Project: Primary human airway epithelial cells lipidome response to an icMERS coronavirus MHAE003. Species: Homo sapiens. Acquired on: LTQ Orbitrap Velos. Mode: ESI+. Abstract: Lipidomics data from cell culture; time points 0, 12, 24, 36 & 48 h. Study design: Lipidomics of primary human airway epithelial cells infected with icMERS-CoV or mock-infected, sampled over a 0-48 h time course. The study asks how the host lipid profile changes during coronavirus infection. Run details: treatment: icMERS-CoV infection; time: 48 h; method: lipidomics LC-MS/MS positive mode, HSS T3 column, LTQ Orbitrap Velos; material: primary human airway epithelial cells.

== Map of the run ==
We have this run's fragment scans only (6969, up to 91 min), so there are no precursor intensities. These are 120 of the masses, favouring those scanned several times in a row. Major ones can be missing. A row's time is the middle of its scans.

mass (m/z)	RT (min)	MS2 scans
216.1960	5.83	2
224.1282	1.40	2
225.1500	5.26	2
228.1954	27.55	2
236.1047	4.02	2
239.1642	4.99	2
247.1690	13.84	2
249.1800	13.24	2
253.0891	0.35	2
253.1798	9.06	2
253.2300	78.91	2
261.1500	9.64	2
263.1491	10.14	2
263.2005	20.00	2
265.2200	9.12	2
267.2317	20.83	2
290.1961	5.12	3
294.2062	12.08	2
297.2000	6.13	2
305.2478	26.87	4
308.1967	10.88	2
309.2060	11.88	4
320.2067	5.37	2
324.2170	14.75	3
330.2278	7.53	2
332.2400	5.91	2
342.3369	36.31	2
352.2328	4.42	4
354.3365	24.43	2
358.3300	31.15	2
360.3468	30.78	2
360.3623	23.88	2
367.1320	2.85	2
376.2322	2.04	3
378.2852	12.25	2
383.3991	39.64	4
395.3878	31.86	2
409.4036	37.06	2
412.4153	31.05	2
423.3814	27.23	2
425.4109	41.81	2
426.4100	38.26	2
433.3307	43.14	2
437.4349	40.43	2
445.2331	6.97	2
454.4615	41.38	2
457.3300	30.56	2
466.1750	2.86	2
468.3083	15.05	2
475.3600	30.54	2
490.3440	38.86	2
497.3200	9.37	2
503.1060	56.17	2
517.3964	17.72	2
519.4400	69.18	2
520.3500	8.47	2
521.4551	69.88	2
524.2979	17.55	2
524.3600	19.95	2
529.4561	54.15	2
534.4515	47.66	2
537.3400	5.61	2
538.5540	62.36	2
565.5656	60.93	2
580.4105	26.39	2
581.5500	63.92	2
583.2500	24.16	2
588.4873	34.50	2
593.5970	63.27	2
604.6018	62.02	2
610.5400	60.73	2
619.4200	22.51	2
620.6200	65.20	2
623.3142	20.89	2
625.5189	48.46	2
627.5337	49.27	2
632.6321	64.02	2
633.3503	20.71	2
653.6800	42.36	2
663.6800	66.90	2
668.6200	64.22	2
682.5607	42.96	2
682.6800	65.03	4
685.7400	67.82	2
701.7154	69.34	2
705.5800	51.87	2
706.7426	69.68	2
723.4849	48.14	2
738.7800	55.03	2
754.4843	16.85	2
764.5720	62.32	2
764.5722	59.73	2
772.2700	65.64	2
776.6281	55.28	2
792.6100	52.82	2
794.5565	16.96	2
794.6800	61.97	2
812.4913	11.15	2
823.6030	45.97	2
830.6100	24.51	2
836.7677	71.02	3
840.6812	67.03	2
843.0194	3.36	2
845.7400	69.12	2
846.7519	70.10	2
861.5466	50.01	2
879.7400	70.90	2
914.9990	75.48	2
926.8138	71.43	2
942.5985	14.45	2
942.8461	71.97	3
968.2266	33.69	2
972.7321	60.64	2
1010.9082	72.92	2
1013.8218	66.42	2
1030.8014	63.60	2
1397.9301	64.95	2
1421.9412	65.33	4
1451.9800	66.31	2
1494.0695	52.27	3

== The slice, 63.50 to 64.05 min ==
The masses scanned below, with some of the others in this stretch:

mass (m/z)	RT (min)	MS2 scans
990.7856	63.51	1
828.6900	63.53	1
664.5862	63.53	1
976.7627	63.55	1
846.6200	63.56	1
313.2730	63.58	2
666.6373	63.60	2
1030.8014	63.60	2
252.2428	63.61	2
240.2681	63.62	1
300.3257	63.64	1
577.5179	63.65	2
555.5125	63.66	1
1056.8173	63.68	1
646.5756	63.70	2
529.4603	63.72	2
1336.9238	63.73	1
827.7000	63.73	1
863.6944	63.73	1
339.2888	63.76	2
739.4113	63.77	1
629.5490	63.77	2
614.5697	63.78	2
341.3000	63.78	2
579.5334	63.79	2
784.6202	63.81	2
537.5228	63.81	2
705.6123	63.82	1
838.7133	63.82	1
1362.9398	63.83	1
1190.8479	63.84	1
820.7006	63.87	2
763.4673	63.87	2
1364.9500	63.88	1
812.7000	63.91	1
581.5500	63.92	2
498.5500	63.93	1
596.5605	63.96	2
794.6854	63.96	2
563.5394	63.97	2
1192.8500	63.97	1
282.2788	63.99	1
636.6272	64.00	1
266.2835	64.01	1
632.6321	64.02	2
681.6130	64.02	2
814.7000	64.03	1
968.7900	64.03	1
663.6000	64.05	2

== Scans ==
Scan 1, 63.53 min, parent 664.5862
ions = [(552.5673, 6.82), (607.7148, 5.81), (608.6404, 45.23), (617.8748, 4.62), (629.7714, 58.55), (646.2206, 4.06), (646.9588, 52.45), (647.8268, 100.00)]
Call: Reads as inorganic or metal-containing ion.

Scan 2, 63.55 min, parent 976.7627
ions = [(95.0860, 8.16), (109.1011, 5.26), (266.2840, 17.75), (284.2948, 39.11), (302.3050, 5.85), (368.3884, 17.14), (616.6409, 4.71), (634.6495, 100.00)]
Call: Tentatively the lipid Hex2Cer 42:0;O2 (C54H105NO13, [M+H]+).
Peak assignments:
  95.0860 = C7H11+
  109.1011 = C8H13+
  266.2840 = C18H36N+
  284.2948 = C18H38NO+
  302.3050 = C18H40NO2+
  368.3884 = C24H50NO+
  616.6409 = C42H82NO+
  634.6495 = C42H84NO2+

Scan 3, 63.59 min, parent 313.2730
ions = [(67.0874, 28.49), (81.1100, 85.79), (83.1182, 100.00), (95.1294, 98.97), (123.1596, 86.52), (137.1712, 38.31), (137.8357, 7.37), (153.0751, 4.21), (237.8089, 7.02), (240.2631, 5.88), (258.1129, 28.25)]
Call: Ion formula C19H37O3+; adduct and structure open. A better scan would help confirm this. Much of the strong signal is not assigned to this ion.

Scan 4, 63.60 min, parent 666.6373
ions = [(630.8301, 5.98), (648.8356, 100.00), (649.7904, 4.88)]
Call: Best ion formula, uncertain: C42H84NO4+. Much of the strong signal is not assigned to this ion.

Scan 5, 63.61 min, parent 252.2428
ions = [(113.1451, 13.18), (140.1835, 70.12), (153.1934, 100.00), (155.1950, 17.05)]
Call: Ion formula C15H30N3+; adduct and structure open. A better scan would help confirm this. Much of the strong signal is not assigned to this ion.

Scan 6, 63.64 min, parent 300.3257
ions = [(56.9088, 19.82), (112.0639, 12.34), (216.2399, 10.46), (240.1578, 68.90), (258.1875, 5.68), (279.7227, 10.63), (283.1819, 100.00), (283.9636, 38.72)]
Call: Best ion formula, uncertain: C19H42NO+. A better scan would help confirm this. Much of the strong signal is not assigned to this ion.

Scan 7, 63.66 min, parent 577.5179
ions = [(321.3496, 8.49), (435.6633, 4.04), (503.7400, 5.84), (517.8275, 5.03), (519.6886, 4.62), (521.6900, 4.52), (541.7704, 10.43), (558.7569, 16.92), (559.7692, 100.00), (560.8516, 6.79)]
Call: Reads as inorganic or metal-containing ion.

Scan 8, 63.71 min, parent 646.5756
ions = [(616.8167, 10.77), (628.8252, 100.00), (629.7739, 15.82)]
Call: Reads as inorganic or metal-containing ion.

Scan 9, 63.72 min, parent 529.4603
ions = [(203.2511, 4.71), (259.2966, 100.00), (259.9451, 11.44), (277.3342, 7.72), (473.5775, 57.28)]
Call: Ion formula C35H61O3+; adduct and structure open. A better scan would help confirm this. Much of the strong signal is not assigned to this ion.

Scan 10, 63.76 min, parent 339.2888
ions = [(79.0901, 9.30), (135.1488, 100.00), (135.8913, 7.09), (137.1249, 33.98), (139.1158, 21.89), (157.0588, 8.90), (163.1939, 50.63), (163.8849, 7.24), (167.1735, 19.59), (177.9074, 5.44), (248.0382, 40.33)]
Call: Ion formula C21H39O3+; adduct and structure open. A better scan would help confirm this. Much of the strong signal is not assigned to this ion.

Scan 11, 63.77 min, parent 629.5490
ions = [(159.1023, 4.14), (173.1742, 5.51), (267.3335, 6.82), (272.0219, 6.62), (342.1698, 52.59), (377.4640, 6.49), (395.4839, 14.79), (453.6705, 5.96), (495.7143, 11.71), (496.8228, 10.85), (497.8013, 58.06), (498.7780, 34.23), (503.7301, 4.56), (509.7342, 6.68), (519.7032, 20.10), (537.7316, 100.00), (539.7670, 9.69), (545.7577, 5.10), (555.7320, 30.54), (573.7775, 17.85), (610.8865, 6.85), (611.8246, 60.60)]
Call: Reads as inorganic or metal-containing ion.

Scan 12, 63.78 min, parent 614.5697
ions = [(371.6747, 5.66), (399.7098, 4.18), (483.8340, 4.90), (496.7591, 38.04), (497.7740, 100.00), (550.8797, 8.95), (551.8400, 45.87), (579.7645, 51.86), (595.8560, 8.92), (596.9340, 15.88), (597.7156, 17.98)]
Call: Reads as inorganic or metal-containing ion.

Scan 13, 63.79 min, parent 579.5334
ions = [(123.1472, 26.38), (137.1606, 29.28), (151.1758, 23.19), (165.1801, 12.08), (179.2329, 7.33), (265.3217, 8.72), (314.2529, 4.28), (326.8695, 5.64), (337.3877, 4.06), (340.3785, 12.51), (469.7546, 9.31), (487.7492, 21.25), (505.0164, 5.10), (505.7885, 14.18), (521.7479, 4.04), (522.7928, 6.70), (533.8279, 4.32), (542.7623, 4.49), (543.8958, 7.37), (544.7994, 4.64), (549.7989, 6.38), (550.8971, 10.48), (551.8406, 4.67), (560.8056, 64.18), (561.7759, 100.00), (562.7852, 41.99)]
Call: Reads as inorganic or metal-containing ion.

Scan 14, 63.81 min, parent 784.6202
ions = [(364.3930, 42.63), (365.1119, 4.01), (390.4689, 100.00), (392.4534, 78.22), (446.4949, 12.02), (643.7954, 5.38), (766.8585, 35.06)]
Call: Best ion formula, uncertain: C45H87NO7P+. Much of the strong signal is not assigned to this ion.

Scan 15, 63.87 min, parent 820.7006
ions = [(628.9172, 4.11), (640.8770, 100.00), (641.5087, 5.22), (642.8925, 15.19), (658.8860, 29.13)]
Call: Ion formula C50H94NO7+; adduct and structure open. A better scan would help confirm this. Much of the strong signal is not assigned to this ion.

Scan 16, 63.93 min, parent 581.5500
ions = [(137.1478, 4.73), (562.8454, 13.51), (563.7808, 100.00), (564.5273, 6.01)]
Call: Reads as inorganic or metal-containing ion.

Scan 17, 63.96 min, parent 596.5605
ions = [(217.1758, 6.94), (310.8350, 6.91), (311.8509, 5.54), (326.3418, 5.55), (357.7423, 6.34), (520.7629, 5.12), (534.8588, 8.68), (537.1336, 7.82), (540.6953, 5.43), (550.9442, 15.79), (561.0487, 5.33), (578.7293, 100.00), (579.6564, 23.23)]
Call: Best ion formula, uncertain: C37H74NO4+.

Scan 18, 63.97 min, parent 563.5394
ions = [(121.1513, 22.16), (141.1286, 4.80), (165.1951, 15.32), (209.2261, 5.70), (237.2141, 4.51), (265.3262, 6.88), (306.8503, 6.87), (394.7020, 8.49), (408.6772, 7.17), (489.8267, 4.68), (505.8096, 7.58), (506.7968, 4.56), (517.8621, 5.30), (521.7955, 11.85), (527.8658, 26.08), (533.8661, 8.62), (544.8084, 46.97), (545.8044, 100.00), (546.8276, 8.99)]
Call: Reads as inorganic or metal-containing ion.

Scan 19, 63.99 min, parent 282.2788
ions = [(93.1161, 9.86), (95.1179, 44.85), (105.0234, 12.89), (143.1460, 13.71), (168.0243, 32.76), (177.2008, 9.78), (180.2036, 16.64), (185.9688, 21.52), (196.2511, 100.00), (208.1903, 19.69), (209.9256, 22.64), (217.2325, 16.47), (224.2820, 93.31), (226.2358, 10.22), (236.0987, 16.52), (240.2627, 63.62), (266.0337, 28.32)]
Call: Best ion formula, uncertain: C18H36NO+. Much of the strong signal is not assigned to this ion.

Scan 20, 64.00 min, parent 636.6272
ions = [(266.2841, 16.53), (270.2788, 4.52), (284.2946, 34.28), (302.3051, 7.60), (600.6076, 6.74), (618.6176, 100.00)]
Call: Tentatively the lipid Cer 41:1;O2 (C41H81NO3, [M+H]+).
Peak assignments:
  266.2841 = C18H36N+
  270.2788 = C17H36NO+
  284.2946 = C18H38NO+
  302.3051 = C18H40NO2+
  600.6076 = C41H78NO+ (loss of 2 H2O)
  618.6176 = C41H80NO2+ (loss of H2O)

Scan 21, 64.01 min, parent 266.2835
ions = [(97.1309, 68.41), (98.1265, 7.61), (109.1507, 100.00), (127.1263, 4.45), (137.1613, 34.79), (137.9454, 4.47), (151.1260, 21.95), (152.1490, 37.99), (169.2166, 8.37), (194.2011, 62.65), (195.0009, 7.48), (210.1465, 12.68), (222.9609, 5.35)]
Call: Best ion formula, uncertain: C18H36N+. A better scan would help confirm this. Much of the strong signal is not assigned to this ion.

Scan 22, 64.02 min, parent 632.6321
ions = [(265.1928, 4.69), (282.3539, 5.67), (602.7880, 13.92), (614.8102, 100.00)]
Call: Reads as inorganic or metal-containing ion.

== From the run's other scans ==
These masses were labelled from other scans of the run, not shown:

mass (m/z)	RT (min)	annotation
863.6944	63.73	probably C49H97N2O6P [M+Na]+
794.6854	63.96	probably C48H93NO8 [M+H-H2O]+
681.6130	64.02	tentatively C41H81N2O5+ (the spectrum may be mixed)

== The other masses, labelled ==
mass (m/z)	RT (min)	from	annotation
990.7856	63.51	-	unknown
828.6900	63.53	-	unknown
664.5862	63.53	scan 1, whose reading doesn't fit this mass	unknown
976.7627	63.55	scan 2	tentatively Hex2Cer 42:0;O2, C54H105NO13 [M+H]+
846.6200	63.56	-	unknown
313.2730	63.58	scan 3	probably C19H37O3+ (the spectrum may be mixed)
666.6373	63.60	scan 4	tentatively C42H84NO4+ (the spectrum may be mixed)
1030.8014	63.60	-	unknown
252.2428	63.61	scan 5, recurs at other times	probably C15H30N3+ (the spectrum may be mixed) (perhaps background, or a peak's tail)
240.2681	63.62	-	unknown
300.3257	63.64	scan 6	tentatively C19H42NO+ (the spectrum may be mixed)
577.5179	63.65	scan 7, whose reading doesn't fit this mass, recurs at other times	unknown (perhaps background, or a peak's tail)
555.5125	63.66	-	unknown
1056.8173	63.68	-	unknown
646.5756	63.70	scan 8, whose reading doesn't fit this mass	unknown
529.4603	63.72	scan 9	probably C35H61O3+ (the spectrum may be mixed)
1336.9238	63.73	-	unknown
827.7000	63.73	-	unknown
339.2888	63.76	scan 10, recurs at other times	probably C21H39O3+ (the spectrum may be mixed) (perhaps background, or a peak's tail)
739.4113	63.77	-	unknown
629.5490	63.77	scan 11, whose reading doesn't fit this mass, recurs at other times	unknown (perhaps background, or a peak's tail)
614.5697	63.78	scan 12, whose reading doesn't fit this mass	unknown
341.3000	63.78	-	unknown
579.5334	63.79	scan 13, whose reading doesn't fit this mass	unknown
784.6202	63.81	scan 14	tentatively C45H87NO7P+ (the spectrum may be mixed)
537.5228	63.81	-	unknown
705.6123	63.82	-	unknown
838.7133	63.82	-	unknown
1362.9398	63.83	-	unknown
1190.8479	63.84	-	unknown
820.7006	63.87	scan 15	probably C50H94NO7+ (the spectrum may be mixed)
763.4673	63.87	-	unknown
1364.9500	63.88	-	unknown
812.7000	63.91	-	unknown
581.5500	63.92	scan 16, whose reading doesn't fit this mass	unknown
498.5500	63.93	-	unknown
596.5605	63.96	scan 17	tentatively C37H74NO4+
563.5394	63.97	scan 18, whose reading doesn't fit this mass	unknown
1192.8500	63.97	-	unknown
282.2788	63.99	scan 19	tentatively C18H36NO+ (the spectrum may be mixed)
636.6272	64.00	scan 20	tentatively Cer 41:1;O2, C41H81NO3 [M+H]+
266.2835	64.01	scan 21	tentatively C18H36N+ (the spectrum may be mixed)
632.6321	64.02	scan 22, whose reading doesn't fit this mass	unknown
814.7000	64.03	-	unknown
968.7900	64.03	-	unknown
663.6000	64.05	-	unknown